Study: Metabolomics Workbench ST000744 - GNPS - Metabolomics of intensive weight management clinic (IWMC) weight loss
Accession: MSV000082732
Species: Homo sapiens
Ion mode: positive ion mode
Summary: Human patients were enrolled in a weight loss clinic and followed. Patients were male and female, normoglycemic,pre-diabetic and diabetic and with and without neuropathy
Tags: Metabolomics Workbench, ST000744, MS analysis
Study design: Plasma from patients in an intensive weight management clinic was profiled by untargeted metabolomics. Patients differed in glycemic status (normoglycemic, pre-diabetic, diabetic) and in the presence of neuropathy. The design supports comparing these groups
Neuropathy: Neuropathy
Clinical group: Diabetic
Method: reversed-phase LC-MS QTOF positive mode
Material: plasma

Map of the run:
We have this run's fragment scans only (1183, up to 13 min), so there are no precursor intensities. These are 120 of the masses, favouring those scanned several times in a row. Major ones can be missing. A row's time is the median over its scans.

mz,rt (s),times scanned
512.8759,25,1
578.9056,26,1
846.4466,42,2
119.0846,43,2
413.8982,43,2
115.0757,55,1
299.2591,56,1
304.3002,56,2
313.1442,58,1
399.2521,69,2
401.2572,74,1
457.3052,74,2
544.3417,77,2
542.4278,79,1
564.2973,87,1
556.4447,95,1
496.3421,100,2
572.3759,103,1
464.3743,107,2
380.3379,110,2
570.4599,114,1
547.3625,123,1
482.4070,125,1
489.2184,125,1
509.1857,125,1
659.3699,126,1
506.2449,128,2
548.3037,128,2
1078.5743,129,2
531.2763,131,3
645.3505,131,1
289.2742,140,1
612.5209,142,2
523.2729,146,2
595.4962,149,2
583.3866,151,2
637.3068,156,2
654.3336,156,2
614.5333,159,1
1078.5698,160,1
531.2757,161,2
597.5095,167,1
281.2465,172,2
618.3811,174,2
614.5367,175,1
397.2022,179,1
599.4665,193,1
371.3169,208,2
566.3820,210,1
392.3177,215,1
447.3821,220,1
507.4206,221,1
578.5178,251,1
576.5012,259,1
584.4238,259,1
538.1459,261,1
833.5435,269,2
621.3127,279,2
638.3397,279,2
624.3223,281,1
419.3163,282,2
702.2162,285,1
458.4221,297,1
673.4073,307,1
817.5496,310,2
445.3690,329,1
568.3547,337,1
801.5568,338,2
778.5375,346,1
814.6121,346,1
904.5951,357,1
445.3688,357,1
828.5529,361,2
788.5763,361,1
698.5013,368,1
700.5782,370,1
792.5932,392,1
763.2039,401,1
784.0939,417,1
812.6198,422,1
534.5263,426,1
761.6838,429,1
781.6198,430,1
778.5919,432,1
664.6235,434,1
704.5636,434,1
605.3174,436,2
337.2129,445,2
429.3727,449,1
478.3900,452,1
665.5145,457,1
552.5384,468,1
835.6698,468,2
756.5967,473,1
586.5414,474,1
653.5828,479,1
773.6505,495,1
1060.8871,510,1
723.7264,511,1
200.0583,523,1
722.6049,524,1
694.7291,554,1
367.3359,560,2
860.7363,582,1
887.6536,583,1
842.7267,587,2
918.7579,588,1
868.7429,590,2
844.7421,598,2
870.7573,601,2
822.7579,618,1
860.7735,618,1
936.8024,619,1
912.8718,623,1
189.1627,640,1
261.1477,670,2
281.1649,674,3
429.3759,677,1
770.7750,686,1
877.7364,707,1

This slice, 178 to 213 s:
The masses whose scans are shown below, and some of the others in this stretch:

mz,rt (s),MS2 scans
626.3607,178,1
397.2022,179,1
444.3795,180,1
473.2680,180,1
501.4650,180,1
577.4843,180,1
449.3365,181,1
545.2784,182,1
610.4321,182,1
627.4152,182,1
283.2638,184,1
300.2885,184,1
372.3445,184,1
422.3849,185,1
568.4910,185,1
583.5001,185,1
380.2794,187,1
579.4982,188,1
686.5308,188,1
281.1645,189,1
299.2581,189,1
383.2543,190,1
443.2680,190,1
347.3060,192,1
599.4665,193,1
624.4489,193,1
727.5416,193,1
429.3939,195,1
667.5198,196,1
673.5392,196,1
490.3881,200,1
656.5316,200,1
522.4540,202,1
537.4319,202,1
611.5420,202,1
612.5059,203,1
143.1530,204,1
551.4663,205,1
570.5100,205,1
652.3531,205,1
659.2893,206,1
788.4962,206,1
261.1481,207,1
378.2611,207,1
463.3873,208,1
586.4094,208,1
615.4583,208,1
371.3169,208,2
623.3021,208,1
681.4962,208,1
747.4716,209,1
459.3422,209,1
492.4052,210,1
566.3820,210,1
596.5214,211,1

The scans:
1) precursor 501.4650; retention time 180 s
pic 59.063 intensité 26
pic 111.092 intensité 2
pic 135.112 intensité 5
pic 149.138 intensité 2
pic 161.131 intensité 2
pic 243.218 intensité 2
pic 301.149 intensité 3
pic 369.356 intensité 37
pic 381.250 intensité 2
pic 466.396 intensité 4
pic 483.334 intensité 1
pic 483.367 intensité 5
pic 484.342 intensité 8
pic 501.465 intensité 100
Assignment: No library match. No formula scored well. By mass alone: 135.112 C5H15N2O2+, 111.092 C6H11N2+.

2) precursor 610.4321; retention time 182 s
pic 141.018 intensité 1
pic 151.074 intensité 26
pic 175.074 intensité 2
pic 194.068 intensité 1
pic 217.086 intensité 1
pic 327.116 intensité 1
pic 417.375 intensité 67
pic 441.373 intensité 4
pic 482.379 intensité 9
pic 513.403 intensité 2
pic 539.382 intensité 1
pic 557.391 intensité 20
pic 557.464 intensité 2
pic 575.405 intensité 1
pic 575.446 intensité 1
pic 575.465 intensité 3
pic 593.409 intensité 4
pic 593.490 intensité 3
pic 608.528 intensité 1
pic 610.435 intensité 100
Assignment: Composition C34H60NO8+; not identified further. Likely class: Prenol lipids.
Peaks:
  151.074 = C9H11O2+
  417.375 = C28H49O2+
  441.373 = C30H49O2+
  557.391 = C30H55NO8+•
  610.435 = precursor

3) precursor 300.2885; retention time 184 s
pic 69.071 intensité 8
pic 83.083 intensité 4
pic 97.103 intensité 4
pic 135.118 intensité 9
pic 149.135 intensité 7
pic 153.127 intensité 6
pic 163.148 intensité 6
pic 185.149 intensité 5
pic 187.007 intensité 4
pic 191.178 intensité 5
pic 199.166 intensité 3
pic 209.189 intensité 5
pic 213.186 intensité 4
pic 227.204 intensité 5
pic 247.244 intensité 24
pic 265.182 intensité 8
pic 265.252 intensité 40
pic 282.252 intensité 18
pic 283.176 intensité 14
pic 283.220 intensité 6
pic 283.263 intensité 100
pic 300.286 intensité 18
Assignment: Best ion formula, uncertain: C18H38NO2+. This spectrum alone may not be enough to confirm it.
Peaks:
  69.071 = C5H9+
  135.118 = C10H15+
  153.127 = C10H17O+
  163.148 = C12H19+
  265.252 = C18H33O+ (loss of H2O + NH3)
  283.263 = C18H35O2+ (loss of NH3)
  300.286 = precursor

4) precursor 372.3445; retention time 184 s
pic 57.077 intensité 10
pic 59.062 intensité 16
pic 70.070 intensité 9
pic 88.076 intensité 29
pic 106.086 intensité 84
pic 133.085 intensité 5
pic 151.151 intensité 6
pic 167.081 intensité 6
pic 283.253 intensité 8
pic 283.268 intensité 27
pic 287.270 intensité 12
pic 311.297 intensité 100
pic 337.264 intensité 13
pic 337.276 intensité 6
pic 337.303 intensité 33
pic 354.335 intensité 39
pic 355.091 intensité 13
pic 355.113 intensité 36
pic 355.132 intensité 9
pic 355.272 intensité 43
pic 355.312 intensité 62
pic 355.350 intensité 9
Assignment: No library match. No formula scored well. By mass alone: 106.086 C4H12NO2+, 88.076 C4H10NO+.

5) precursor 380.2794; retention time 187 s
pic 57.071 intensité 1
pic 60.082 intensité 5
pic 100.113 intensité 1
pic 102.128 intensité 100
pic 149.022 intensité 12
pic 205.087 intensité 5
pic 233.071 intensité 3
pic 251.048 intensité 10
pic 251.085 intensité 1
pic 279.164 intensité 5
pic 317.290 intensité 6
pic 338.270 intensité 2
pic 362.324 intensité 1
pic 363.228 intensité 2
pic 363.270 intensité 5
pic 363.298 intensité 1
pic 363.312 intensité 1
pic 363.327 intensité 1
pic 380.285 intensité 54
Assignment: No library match. Tentative formulas, best first: C22H38NO4+ 0.42. By mass alone: 102.128 C6H16N+.

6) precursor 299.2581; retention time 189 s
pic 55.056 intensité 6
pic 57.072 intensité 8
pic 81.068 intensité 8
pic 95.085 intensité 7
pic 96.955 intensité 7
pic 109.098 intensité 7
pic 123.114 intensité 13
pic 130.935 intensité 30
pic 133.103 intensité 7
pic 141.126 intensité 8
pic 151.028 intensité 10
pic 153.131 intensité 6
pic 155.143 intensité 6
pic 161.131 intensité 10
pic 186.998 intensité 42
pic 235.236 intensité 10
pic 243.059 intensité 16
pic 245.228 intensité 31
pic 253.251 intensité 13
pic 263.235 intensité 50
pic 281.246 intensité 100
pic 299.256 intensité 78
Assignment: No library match. No formula scored well. Losses from the precursor: H2O to 281.246, 2 H2O to 263.235, CH2O2 to 253.251. By mass alone: 95.085 C7H11+.

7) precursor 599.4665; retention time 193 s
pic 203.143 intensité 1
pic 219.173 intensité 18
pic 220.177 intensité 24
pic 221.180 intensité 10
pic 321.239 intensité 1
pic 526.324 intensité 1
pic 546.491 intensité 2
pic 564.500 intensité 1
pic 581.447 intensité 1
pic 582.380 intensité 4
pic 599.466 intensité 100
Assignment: Best ion formula, uncertain: C36H64NaO5+. Another ion of the same compound would help confirm this.

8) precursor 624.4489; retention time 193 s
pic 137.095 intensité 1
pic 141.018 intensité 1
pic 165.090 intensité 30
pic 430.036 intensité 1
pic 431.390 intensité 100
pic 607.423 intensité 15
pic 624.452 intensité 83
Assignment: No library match. Tentative formulas, best first: C35H62NO8+ 0.84. Top candidate: [M+NH4]+ of C35H58O8. Assuming C35H62NO8+: peaks explained: 607.423 C35H59O8+, 431.390 C29H51O2+, 165.090 C10H13O2+.

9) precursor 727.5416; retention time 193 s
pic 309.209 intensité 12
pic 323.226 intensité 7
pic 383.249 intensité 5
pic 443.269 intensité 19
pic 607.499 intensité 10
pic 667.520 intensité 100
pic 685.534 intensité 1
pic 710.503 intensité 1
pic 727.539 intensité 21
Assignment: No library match. Tentative formulas, best first: C40H76N2O7P+ 0.13. Losses from the precursor: C2H4O2 to 667.520.

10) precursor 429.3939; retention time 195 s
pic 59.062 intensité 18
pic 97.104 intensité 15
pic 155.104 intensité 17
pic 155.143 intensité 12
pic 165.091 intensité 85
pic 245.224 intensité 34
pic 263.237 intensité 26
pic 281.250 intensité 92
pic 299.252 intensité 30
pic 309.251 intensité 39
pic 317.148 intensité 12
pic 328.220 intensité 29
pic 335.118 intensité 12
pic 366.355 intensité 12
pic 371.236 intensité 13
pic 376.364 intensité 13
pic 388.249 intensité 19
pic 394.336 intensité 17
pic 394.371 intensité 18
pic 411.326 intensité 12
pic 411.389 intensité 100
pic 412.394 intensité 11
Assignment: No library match. No formula scored well.

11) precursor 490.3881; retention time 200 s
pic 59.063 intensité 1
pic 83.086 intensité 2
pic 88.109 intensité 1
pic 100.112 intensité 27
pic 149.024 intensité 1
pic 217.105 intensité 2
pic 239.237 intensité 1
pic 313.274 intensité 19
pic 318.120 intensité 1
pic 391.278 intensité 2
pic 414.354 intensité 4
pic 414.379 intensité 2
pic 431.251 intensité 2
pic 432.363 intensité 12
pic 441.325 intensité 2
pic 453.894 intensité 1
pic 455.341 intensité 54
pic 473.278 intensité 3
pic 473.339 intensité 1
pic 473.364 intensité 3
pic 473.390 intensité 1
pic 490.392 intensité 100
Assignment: C30H52NO4+; most likely C30H51NO4 as [M+H]+. No structure assigned.

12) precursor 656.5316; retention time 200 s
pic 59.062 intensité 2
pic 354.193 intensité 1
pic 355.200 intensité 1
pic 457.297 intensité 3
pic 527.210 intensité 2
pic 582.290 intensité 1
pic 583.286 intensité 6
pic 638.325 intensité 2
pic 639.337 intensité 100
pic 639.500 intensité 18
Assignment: Best ion formula, uncertain: C34H74NO10+. This scan alone may not settle the call. Much of the strong signal is not assigned to this ion.

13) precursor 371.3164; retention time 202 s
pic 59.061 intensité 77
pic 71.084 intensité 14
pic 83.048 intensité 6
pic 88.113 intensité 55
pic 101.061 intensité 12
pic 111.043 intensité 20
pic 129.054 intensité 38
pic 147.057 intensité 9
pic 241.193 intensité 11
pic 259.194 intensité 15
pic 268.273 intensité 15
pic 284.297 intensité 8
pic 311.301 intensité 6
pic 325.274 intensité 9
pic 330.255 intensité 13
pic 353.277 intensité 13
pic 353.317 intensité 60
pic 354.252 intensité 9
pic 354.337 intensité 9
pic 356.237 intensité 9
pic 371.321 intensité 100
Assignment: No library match. No formula scored well. Losses from the precursor: C2H6O to 325.274. By mass alone: 59.061 C2H7N2+.

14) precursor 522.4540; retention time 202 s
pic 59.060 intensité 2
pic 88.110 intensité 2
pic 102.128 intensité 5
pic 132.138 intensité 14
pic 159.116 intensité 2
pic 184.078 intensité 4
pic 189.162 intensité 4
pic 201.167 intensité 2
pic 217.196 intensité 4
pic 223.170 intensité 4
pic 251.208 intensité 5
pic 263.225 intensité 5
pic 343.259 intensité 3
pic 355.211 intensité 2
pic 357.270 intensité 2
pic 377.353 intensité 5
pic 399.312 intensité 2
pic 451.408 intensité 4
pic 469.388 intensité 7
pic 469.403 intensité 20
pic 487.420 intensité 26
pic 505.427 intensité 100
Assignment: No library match. Tentative formulas, best first: C32H60NO4+ 0.86. Assuming C32H60NO4+: assigned ions: 505.427 C32H57O4+, 469.403 C32H53O2+, 223.170 C14H23O2+, 189.162 C14H21+. Losses from the precursor: NH3 to 505.427.

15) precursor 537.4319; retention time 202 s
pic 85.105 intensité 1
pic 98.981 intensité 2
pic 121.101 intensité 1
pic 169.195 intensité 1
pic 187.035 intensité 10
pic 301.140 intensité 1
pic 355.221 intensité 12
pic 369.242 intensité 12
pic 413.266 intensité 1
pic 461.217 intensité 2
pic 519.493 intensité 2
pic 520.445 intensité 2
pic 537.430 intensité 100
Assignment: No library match. No formula scored well. By mass alone: 169.195 C12H25+, 121.101 C9H13+.

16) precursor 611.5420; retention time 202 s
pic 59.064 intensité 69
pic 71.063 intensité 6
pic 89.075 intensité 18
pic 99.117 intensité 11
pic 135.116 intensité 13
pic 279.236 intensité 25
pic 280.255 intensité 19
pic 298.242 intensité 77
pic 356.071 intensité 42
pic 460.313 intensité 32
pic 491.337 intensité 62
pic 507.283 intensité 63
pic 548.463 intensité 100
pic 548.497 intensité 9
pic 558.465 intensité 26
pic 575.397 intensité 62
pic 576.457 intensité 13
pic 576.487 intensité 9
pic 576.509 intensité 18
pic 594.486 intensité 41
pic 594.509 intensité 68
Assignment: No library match. No formula scored well. By mass alone: 135.116 C10H15+, 99.117 C7H15+.

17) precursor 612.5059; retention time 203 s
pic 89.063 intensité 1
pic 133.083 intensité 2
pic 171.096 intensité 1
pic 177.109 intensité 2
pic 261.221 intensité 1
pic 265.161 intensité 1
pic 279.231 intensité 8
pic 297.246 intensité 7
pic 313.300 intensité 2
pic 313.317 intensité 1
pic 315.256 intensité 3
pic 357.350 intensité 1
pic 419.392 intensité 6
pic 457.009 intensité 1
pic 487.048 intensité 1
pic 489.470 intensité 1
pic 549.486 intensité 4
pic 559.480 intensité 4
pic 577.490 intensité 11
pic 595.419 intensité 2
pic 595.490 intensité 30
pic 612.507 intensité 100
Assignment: Best ion formula, uncertain: C32H70NO9+.

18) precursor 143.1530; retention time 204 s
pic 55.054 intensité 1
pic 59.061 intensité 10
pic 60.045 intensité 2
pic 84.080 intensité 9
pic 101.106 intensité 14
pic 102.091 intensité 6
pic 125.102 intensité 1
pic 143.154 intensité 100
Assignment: C8H19N2+; most likely C8H18N2 as [M+H]+. No structure assigned. Likely class: Organonitrogen compounds.
Ranked candidates for C8H18N2 [M+H]+:
  N,N'-di(propan-2-yl)ethene-1,2-diamine, CC(C)NC=CNC(C)C 6%
  N,N'-di(propan-2-yl)ethanimidamide, CC(=NC(C)C)NC(C)C 6%
  not listed 88%
Peaks:
  55.054 = C4H7+ (loss of C4H12N2)
  84.080 = C5H10N+ (loss of C3H9N)
  101.106 = C5H13N2+ (loss of C3H6)
  143.154 = precursor

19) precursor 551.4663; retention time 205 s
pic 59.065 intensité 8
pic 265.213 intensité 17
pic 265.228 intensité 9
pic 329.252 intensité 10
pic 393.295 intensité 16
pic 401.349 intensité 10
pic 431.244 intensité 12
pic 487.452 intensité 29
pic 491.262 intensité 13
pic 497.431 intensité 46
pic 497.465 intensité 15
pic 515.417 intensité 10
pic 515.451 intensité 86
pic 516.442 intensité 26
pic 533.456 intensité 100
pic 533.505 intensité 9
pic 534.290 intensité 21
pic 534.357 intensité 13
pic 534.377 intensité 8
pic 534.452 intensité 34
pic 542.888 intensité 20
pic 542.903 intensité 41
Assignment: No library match. No formula scored well. Losses from the precursor: H2O to 533.456, 3 H2O to 497.431.

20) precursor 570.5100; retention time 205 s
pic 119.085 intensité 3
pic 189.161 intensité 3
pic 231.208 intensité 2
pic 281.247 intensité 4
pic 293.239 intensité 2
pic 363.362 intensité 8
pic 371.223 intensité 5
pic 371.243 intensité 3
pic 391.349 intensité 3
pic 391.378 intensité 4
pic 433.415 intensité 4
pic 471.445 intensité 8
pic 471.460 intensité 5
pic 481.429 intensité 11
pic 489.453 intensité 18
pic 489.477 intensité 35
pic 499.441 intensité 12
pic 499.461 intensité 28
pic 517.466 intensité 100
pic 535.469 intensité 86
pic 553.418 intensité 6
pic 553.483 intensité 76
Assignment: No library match. Tentative formulas, best first: C34H68NO5+ 0.89. Top candidate: [M+NH4]+ of C34H64O5. Assuming C34H68NO5+: peaks explained: 553.483 C34H65O5+, 535.469 C34H63O4+, 489.453 C29H61O5+, 363.362 C25H47O+. Losses from the precursor: NH3 to 553.483, H2O + NH3 to 535.469.

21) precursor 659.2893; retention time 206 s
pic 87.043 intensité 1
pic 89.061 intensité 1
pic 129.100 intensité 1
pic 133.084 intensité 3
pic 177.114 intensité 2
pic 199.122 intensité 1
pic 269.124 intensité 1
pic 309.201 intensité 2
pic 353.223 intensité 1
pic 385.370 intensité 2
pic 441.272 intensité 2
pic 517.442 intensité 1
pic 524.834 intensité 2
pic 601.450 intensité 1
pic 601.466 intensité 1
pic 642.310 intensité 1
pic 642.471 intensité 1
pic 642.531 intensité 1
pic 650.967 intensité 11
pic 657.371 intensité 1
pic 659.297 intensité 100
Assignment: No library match. No formula scored well. By mass alone: 89.061 C4H9O2+, 87.043 C4H7O2+.

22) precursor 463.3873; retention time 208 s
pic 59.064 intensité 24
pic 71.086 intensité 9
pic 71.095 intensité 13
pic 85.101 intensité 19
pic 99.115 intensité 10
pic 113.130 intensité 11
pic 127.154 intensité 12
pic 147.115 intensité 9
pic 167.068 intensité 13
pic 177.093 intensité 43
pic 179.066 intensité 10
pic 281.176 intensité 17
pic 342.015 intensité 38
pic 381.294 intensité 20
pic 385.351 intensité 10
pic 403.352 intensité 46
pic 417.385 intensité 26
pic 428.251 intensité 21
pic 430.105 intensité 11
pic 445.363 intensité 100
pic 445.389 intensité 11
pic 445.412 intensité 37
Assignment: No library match. No formula scored well. By mass alone: 85.101 C6H13+, 71.086 C5H11+.

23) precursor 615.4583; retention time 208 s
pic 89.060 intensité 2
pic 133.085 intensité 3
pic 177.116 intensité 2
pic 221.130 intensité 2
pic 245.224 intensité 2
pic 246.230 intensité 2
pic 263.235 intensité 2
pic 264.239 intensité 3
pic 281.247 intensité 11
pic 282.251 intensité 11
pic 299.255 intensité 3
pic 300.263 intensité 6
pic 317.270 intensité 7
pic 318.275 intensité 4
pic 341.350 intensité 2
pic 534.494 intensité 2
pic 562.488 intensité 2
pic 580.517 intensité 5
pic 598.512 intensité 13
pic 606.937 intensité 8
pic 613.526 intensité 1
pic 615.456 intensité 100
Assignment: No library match. No formula scored well. By mass alone: 89.060 C4H9O2+. Often a marker: 89.060 (polyethylene glycol unit); isomers are possible.

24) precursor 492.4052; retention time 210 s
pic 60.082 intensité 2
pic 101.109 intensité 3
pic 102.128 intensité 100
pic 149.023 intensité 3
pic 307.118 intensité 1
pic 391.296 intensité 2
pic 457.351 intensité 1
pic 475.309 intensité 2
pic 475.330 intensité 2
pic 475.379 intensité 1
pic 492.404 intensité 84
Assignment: Best ion formula, uncertain: C30H54NO4+.

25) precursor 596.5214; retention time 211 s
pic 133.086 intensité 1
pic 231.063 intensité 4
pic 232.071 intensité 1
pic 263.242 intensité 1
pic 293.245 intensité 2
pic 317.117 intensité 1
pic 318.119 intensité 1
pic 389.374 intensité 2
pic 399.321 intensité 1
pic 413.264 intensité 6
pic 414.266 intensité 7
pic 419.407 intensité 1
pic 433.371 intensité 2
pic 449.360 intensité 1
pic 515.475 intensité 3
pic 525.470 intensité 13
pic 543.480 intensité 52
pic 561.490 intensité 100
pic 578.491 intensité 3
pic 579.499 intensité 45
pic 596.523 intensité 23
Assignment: Best ion formula, uncertain: C36H70NO5+.
Peaks:
  543.480 = C36H63O3+ (loss of 2 H2O + NH3)
  561.490 = C36H65O4+ (loss of H2O + NH3)
  579.499 = C36H67O5+ (loss of NH3)
  596.523 = precursor

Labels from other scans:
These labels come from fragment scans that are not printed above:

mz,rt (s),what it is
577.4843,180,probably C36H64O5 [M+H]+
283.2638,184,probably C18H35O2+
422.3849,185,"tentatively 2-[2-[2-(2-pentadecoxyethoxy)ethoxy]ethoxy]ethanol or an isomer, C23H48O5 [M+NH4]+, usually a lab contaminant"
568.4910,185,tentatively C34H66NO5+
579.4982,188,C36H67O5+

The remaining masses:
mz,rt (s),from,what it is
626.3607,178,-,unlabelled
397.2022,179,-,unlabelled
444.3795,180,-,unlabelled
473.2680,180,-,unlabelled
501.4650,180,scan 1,unlabelled
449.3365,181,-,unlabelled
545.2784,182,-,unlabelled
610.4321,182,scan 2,C34H60NO8+
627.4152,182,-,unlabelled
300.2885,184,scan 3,tentatively C18H38NO2+
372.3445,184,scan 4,unlabelled
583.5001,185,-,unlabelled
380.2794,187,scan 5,unlabelled
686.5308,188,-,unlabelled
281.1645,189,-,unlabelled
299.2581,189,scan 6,unlabelled
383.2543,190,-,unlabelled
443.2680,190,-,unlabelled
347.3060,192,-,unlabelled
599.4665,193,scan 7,tentatively C36H64NaO5+
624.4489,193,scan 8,unlabelled
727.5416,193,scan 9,unlabelled
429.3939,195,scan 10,unlabelled
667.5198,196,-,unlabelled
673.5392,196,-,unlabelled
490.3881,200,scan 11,probably C30H51NO4 [M+H]+
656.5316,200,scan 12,tentatively C34H74NO10+ (the spectrum may be mixed)
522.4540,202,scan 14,unlabelled
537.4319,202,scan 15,unlabelled
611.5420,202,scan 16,unlabelled
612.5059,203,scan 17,tentatively C32H70NO9+
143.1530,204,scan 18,probably C8H18N2 [M+H]+
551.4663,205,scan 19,unlabelled
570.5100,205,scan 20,unlabelled
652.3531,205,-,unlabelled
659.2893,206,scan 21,unlabelled
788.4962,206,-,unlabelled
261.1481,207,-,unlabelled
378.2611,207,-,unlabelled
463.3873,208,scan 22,unlabelled
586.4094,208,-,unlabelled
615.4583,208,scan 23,unlabelled
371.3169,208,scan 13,unlabelled
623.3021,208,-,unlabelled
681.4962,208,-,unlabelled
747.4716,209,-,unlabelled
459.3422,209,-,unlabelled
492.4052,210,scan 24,tentatively C30H54NO4+
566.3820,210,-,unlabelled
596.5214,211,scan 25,tentatively C36H70NO5+